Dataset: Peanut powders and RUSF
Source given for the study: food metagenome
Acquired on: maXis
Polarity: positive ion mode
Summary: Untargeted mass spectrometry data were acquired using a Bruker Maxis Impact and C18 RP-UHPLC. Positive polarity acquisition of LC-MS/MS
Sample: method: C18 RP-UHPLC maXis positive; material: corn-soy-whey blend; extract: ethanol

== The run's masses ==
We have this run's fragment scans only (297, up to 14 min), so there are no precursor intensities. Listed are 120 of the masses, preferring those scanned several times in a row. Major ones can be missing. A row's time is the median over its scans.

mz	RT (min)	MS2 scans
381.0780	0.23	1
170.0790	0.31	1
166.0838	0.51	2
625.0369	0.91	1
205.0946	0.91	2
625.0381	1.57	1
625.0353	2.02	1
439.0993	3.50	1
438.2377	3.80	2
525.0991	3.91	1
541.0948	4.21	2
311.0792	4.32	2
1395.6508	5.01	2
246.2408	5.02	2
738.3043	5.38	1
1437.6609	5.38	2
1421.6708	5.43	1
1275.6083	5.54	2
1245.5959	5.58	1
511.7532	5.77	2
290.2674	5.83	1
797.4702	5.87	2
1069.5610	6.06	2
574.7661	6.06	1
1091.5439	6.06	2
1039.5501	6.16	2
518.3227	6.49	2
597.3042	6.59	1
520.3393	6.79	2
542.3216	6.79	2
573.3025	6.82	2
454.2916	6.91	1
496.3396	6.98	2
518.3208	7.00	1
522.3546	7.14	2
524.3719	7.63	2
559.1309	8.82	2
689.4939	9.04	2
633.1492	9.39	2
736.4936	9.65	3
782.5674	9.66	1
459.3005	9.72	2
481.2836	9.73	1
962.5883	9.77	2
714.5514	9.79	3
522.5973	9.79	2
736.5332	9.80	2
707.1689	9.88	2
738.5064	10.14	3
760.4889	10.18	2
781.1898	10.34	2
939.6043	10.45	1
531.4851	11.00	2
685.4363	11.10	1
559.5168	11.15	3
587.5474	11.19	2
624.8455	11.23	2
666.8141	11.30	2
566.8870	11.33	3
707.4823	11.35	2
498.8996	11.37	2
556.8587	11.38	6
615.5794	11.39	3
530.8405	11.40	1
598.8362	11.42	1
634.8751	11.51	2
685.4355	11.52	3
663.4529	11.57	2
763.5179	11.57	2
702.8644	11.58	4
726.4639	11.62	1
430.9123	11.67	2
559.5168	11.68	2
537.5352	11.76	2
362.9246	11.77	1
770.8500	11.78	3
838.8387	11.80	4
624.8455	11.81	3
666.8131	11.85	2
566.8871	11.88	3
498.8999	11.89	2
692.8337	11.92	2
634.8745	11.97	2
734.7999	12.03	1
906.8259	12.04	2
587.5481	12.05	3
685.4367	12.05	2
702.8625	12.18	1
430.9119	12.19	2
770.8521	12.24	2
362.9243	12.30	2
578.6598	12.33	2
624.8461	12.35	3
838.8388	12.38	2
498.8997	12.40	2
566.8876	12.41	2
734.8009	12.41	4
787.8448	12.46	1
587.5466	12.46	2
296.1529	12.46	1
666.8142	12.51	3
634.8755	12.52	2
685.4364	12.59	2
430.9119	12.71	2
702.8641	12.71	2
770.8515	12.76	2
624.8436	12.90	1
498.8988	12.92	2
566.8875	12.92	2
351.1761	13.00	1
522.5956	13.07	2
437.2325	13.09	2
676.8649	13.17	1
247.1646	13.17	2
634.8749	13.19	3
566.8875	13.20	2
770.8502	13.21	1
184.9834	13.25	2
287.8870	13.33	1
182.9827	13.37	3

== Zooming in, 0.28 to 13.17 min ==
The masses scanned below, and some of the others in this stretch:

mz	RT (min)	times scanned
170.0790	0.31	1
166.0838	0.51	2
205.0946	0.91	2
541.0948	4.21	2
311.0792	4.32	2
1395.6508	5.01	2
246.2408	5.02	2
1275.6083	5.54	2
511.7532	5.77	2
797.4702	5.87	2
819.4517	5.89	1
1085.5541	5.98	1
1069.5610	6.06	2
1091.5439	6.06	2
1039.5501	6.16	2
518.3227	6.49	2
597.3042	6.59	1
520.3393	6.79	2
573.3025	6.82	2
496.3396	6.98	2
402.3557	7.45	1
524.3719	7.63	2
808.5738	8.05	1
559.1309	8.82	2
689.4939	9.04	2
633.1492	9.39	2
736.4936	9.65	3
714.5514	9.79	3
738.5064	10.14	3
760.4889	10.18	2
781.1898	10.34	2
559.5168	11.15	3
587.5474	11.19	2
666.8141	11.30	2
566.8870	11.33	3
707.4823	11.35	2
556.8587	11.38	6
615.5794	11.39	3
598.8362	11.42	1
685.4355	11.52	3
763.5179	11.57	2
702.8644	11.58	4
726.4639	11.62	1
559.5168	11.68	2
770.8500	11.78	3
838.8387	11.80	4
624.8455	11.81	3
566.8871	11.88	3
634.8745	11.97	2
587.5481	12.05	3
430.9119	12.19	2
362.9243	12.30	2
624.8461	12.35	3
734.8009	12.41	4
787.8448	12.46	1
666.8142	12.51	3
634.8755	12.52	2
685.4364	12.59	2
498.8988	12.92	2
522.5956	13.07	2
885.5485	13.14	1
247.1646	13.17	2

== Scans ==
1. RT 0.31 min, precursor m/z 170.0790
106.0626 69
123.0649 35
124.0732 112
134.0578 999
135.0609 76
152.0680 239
C8H12NO3+; most likely C8H11NO3 as [M+H]+. No structure assigned. Confidence 0.89.
Structure candidates for C8H11NO3 [M+H]+, most likely first:
- pyridoxine, Cc1ncc(CO)c(CO)c1O 0.16
- none of these 0.84
Fragment ions:
- 134.0578 C8H8NO+ (2 H2O lost)

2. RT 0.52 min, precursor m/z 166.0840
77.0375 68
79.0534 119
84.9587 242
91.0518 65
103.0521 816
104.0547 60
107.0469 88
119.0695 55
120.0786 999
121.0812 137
C9H12NO2+; most likely C9H11NO2 as [M+H]+. No structure assigned. Confidence 0.88.
Structure candidates for C9H11NO2 [M+H]+, most likely first:
- Phenylalanine, NC(Cc1ccccc1)C(=O)O 0.29
- none of these 0.71
Fragment ions:
- 120.0786 C8H10N+ (CH2O2 lost)
- 107.0469 C7H7O+ (C2H5NO lost)
- 103.0521 C8H7+ (CH5NO2 lost)
- 79.0534 C6H7+ (C3H5NO2 lost)
- 77.0375 C6H5+ (C3H7NO2 lost)

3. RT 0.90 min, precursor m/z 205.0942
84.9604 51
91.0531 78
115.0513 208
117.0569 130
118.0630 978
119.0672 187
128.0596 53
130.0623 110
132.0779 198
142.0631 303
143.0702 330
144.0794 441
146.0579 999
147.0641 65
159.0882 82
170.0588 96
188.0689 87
Likely Tryptophan, NC(Cc1c[nH]c2ccccc12)C(=O)O (C11H12N2O2, [M+H]+). Confidence 0.72.
Structure candidates for C11H12N2O2 [M+H]+, most likely first:
- Tryptophan, NC(Cc1c[nH]c2ccccc12)C(=O)O 0.72
- none of these 0.28
Fragment ions:
- 188.0689 C11H10NO2+ (NH3 lost)
- 170.0588 C11H8NO+ (H2O + NH3 lost)
- 146.0579 C9H8NO+ (C2H5NO lost)
- 144.0794 C10H10N+ (CH3NO2 lost)
- 142.0631 C10H8N+ (CH5NO2 lost)
- 118.0630 C8H8N+ (*c1c[nH]c2ccccc12)
- 91.0531 C7H7+

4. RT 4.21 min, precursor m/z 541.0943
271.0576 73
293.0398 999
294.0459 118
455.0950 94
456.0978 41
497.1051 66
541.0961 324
Likely O=C(O)CC(=O)OCC1OC(Oc2cc(O)c3c(=O)cc(-c4ccc(O)cc4)oc3c2)C(O)C(O)C1O or a close isomer (C24H22O13, [M+Na]+). Confidence 0.82.
Structure candidates for C24H22O13 [M+Na]+, most likely first:
- O=C(O)CC(=O)OCC1OC(Oc2cc(O)c3c(=O)cc(-c4ccc(O)cc4)oc3c2)C(O)C(O)C1O 0.16
- Malonylgenistin, O=C(O)CC(=O)OCC1OC(Oc2cc(O)c3c(=O)c(-c4ccc(O)cc4)coc3c2)C(O)C(O)C1O 0.06
- none of these 0.78
Fragment ions:
- 541.0961 C24H22NaO13+ (precursor)
- 497.1051 C23H22NaO11+ (CO2 lost)

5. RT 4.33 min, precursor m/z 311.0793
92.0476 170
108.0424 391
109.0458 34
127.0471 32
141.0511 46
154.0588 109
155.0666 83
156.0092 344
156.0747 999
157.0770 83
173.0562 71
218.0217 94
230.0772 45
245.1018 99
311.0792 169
Likely Sulfadimethoxine, COc1cc(NS(=O)(=O)c2ccc(N)cc2)nc(OC)n1 (C12H14N4O4S, [M+H]+). Confidence 0.79.
Structure candidates for C12H14N4O4S [M+H]+, most likely first:
- Sulfadimethoxine, COc1cc(NS(=O)(=O)c2ccc(N)cc2)nc(OC)n1 0.79
- sulphamoprine, COc1cc(OC)nc(NS(=O)(=O)c2ccc(N)cc2)n1 0.09
- Sulfadoxine, COc1ncnc(NS(=O)(=O)c2ccc(N)cc2)c1OC 0.05
- none of these 0.07
Fragment ions:
- 311.0792 C12H15N4O4S+ (precursor)
- 245.1018 C12H13N4O2+ (H2O2S lost)
- 218.0217 C6H8N3O4S+ (*S(=O)(=O)Nc1cc(OC)nc(OC)n1)
- 173.0562 C6H9N2O4+
- 156.0747 C6H10N3O2+ (*Nc1cc(OC)nc(OC)n1)
- 154.0588 C6H8N3O2+ (*Nc1cc(OC)nc(OC)n1)
- 92.0476 C6H6N+ (*c1ccc(N)cc1)

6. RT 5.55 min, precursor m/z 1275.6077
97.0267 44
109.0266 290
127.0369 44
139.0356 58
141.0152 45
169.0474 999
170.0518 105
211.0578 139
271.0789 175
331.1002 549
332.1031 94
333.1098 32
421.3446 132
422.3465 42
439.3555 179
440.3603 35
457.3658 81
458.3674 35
Likely Soyasaponin Af, CC(=O)OCC1OC(OC2C(O)COC(OC3C(O)C(C)(C)CC4C5=CCC6C7(C)CCC(OC8OC(C(=O)O)C(O)C(O)C8OC8OC(CO)C(O)C(O)C8O)C(C)(CO)C7CCC6(C)C5(C)CCC43C)C2O)C(OC(C)=O)C(OC(C)=O)C1OC(C)=O or a close isomer (C61H94O28, [M+H]+). Confidence 0.78.
Fragment ions:
- 457.3658 C30H49O3+
- 439.3555 C30H47O2+
- 421.3446 C30H45O+
- 331.1002 C14H19O9+
- 271.0789 C12H15O7+
- 211.0578 C10H11O5+
- 169.0474 C8H9O4+
- 127.0369 C6H7O3+
- 109.0266 C6H5O2+
- 97.0267 C5H5O2+

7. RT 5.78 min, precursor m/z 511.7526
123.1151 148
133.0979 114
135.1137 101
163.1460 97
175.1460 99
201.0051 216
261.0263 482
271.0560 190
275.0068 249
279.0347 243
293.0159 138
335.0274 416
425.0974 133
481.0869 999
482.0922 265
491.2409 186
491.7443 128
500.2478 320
Precursor loses HF to 491.7443. Formula: undetermined. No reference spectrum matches.

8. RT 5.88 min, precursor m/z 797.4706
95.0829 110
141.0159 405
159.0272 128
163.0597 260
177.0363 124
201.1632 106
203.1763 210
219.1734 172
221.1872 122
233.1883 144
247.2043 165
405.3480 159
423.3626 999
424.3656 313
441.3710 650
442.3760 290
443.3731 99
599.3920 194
[M+H]+ of C42H68O14; a weak lead is Soyasaponin III, CC1(C)CC(O)C2(C)CCC3(C)C(=CCC4C5(C)CCC(OC6OC(C(=O)O)C(O)C(O)C6OC6OC(CO)C(O)C(O)C6O)C(C)(CO)C5CCC43C)C2C1 or something close to it. Confidence 0.67.
Fragment ions:
- 441.3710 C30H49O2+
- 423.3626 C30H47O+
- 405.3480 C30H45+
- 247.2043 C17H27O+
- 233.1883 C16H25O+
- 221.1872 C15H25O+
- 219.1734 C15H23O+
- 203.1763 C15H23+
- 201.1632 C15H21+
- 163.0597 C6H11O5+
- 159.0272 C6H7O5+
- 141.0159 C6H5O4+

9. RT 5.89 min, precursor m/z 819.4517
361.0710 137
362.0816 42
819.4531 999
Comes out with scan 8, and together they fit one molecule, C42H68O14, as [M+H]+ there and [M+Na]+ here. So this ion is probably C42H68NaO14+.
Structure candidates for C42H68O14 [M+Na]+, most likely first:
- Soyasaponin III, CC1(C)CC(O)C2(C)CCC3(C)C(=CCC4C5(C)CCC(OC6OC(C(=O)O)C(O)C(O)C6OC6OC(CO)C(O)C(O)C6O)C(C)(CO)C5CCC43C)C2C1 0.44
- CC1(C)CC2C3=CCC4C5(C)CCC(OC6OC(C(=O)O)C(O)C(O)C6OC6OC(CO)C(O)C(O)C6O)C(C)(CO)C5CCC4(C)C3(C)CCC2(C)CC1O 0.06
- CC1(C)CCC2(C(=O)O)CCC3(C)C(CCC4C5(C)CCCC(C)(OC6OC(C(=O)O)C(O)C(O)C6OC6OC(CO)C(O)C(O)C6O)C5CCC43C)C2(C)C1 0.05
- none of these 0.45

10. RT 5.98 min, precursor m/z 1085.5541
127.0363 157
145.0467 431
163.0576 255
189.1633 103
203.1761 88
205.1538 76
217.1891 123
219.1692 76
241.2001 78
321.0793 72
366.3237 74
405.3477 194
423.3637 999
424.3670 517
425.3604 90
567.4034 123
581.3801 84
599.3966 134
Tentative composition C54H85O22+. Another ion of the same compound would help confirm this.

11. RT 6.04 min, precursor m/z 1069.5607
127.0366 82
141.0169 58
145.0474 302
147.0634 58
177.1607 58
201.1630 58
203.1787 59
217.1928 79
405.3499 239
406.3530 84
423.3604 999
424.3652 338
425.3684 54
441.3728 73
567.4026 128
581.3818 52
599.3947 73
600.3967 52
Likely Soyasaponin bg, CC1=C(O)C(=O)CC(OC2CC(C)(C)CC3C4=CCC5C6(C)CCC(OC7OC(C(=O)O)C(O)C(O)C7OC7OC(CO)C(O)C(O)C7OC7OC(C)C(O)C(O)C7O)C(C)(CO)C6CCC5(C)C4(C)CCC23C)O1 or a close isomer (C54H84O21, [M+H]+). Confidence 0.72.
Fragment ions:
- 441.3728 C30H49O2+
- 423.3604 C30H47O+
- 405.3499 C30H45+
- 217.1928 C16H25+
- 203.1787 C15H23+
- 201.1630 C15H21+
- 147.0634 C6H11O4+
- 145.0474 C6H9O4+
- 141.0169 C6H5O4+

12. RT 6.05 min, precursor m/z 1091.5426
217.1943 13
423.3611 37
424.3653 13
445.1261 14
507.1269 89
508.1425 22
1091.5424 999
Elutes with scan 11, and together they fit one molecule, C54H84O21, as [M+H]+ there and [M+Na]+ here. Likely Soyasaponin bg, CC1=C(O)C(=O)CC(OC2CC(C)(C)CC3C4=CCC5C6(C)CCC(OC7OC(C(=O)O)C(O)C(O)C7OC7OC(CO)C(O)C(O)C7OC7OC(C)C(O)C(O)C7O)C(C)(CO)C6CCC5(C)C4(C)CCC23C)O1 or a close isomer (C54H84O21, [M+Na]+). This scan alone may not settle the call. Confidence 0.73.
Fragment ions:
- 1091.5424 C54H84NaO21+ (precursor)
- 217.1943 C16H25+

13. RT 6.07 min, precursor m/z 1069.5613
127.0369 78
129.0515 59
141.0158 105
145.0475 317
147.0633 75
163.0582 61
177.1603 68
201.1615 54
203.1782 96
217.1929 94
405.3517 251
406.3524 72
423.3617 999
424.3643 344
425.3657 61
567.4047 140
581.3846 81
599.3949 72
Likely Soyasaponin bg, CC1=C(O)C(=O)CC(OC2CC(C)(C)CC3C4=CCC5C6(C)CCC(OC7OC(C(=O)O)C(O)C(O)C7OC7OC(CO)C(O)C(O)C7OC7OC(C)C(O)C(O)C7O)C(C)(CO)C6CCC5(C)C4(C)CCC23C)O1 or a close isomer (C54H84O21, [M+H]+). Confidence 0.72.
Fragment ions:
- 423.3617 C30H47O+
- 217.1929 C16H25+
- 203.1782 C15H23+
- 201.1615 C15H21+
- 163.0582 C6H11O5+
- 147.0633 C6H11O4+
- 145.0475 C6H9O4+
- 127.0369 C6H7O3+

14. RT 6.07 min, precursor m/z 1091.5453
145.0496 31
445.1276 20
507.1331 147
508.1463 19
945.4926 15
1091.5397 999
Elutes with scan 11, and the two masses fit one molecule, C54H84O21, as [M+H]+ there and [M+Na]+ here. [M+Na]+ of C54H84O21; a weak lead is Soyasaponin bg, CC1=C(O)C(=O)CC(OC2CC(C)(C)CC3C4=CCC5C6(C)CCC(OC7OC(C(=O)O)C(O)C(O)C7OC7OC(CO)C(O)C(O)C7OC7OC(C)C(O)C(O)C7O)C(C)(CO)C6CCC5(C)C4(C)CCC23C)O1 or something close to it. This scan alone may not settle the call. Confidence 0.69.
Fragment ions:
- 1091.5397 C54H84NaO21+ (precursor)
- 145.0496 C6H9O4+

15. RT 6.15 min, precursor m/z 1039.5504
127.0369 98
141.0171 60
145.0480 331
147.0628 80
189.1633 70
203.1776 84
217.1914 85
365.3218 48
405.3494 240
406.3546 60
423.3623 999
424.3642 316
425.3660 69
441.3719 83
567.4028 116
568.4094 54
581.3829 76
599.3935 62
Likely 3-Rha(1-2)Ara(1-2)GluA-22-DDMP Soyasaponenol B (NMR), CC1=C(O)C(=O)CC(OC2CC(C)(C)CC3C4=CCC5C6(C)CCC(OC7OC(C(=O)O)C(O)C(O)C7OC7OCC(O)C(O)C7OC7OC(C)C(O)C(O)C7O)C(C)(CO)C6CCC5(C)C4(C)CCC23C)O1 or a close isomer (C53H82O20, [M+H]+). Confidence 0.79.
Fragment ions:
- 441.3719 C30H49O2+
- 423.3623 C30H47O+
- 405.3494 C30H45+
- 203.1776 C15H23+
- 189.1633 C14H21+
- 147.0628 C6H11O4+
- 145.0480 C6H9O4+
- 141.0171 C6H5O4+
- 127.0369 C6H7O3+

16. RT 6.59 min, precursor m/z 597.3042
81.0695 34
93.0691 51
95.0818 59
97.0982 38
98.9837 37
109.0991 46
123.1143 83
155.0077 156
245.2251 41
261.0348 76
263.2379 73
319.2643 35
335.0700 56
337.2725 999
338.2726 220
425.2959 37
A weak lead: LPI 18:2, C27H49O12P, [M+H]+. Confidence 0.66.
Fragment ions:
- 337.2725 C21H37O3+
- 335.0700 C9H20O11P+
- 261.0348 C6H14O9P+
- 245.2251 C18H29+
- 109.0991 C8H13+
- 93.0691 C7H9+

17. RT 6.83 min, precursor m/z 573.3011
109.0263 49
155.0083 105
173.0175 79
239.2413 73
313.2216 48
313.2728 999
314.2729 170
Probably LPI 16:0, C25H49O12P, as [M+H]+. Confidence 0.88.
Fragment ions:
- 313.2728 C19H37O3+
- 155.0083 C3H8O5P+
- 109.0263 C6H5O2+

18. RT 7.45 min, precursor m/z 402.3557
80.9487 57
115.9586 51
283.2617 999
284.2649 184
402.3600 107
Tentative composition C23H48NO4+. Confidence 0.76.
Fragment ions:
- 402.3600 C23H48NO4+ (precursor)
- 283.2617 C18H35O2+

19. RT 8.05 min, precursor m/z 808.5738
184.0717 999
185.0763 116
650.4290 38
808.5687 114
C42H83NO11P+; most likely C42H82NO11P as [M+H]+. No structure assigned. Confidence 0.75.
Structure candidates for C42H82NO11P [M+H]+, most likely first:
- CCCCCCCCCCCCCCCC(=O)OCC(COP(=O)([O-])OCC[N+](C)(C)C)OC(=O)CCCCCCCC1OOC(CCCCCCCC)O1 0.44
- none of these 0.56
Fragment ions:
- 808.5687 C42H83NO11P+ (precursor)
- 184.0717 C5H15NO4P+

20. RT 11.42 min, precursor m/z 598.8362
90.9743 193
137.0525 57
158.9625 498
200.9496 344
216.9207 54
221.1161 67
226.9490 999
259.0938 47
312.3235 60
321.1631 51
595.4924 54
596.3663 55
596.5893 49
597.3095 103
Reads as inorganic or metal-containing ion. Confidence 0.80.

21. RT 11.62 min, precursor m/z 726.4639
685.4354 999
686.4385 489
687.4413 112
Formula candidates: C35H68NO14+, score 0.16. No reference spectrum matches.

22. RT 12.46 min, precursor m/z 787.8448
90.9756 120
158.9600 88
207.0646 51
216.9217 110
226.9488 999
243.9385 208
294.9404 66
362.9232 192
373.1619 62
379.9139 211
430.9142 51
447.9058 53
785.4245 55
Probably not a sample metabolite as such: salt cluster ion, C10H10NO23Na12+. Confidence 0.82.

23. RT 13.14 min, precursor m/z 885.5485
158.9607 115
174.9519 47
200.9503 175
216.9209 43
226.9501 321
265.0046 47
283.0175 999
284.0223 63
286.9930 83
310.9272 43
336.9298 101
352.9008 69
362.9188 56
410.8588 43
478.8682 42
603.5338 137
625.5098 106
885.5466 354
Tentative composition C45H83NaO13P+. Confidence 0.58.

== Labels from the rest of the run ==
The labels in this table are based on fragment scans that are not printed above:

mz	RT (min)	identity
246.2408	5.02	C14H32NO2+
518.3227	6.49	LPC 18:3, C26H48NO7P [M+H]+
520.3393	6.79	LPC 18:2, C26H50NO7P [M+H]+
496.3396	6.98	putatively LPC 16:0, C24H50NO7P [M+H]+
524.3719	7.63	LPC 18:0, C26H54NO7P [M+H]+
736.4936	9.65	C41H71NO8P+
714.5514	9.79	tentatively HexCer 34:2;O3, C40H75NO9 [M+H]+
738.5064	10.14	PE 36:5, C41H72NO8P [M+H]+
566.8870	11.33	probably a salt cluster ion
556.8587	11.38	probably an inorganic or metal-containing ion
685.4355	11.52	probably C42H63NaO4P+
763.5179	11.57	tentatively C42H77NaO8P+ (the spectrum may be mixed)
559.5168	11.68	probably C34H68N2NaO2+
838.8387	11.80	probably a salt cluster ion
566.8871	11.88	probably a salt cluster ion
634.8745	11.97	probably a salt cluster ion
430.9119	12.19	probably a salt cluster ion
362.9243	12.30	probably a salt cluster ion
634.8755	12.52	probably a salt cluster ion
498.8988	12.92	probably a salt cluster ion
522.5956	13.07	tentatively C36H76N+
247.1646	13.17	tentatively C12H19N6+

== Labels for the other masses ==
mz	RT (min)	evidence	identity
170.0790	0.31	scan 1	probably C8H11NO3 [M+H]+
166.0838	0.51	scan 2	probably C9H11NO2 [M+H]+
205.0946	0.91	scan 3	likely Tryptophan, C11H12N2O2 [M+H]+
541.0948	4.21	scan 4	likely O=C(O)CC(=O)OCC1OC(Oc2cc(O)c3c(=O)cc(-c4ccc(O)cc4)oc3c2)C(O)C(O)C1O or an isomer, C24H22O13 [M+Na]+
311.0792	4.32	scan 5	likely Sulfadimethoxine, C12H14N4O4S [M+H]+, often an added standard
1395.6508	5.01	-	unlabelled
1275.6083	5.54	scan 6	likely Soyasaponin Af or an isomer, C61H94O28 [M+H]+
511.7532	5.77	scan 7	unlabelled
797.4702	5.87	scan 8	tentatively Soyasaponin III or an isomer, C42H68O14 [M+H]+
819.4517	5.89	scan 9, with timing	probably [M+Na]+ of the molecule that gives 797.4702 (tentatively Soyasaponin III or an isomer)
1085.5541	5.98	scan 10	tentatively C54H85O22+
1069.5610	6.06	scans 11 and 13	likely Soyasaponin bg or an isomer, C54H84O21 [M+H]+
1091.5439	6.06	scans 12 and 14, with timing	probably [M+Na]+ of the molecule that gives 1069.5610 (likely Soyasaponin bg or an isomer)
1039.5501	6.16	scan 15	likely 3-Rha(1-2)Ara(1-2)GluA-22-DDMP Soyasaponenol B (NMR) or an isomer, C53H82O20 [M+H]+
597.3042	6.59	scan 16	tentatively LPI 18:2, C27H49O12P [M+H]+
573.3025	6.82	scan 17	likely LPI 16:0, C25H49O12P [M+H]+
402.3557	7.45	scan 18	tentatively C23H48NO4+
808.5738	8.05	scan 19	probably C42H82NO11P [M+H]+
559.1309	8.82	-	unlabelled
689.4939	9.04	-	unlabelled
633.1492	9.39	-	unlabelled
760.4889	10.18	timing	probably [M+Na]+ of the molecule that gives 738.5064 (PE 36:5)
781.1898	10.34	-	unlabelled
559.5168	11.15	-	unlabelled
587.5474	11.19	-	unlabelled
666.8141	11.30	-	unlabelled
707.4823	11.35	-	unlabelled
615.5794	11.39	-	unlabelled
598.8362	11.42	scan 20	probably an inorganic or metal-containing ion
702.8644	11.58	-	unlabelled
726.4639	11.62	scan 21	unlabelled
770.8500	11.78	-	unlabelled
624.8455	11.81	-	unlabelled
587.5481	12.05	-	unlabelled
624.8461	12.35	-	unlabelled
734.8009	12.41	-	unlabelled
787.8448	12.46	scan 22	probably a salt cluster ion
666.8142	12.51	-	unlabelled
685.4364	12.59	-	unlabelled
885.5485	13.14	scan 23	tentatively C45H83NaO13P+

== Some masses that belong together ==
- At 5.87 min, 2 masses probably come from one molecule, tentatively Soyasaponin III or an isomer (C42H68O14): 797.4702 [M+H]+ and 819.4517 [M+Na]+.
- At 6.06 min, 2 masses probably come from one molecule, likely Soyasaponin bg or an isomer (C54H84O21): 1069.5610 [M+H]+ and 1091.5439 [M+Na]+.
- At 10.14 min, 2 masses probably come from one molecule, PE 36:5 (C41H72NO8P): 738.5064 [M+H]+ and 760.4889 [M+Na]+.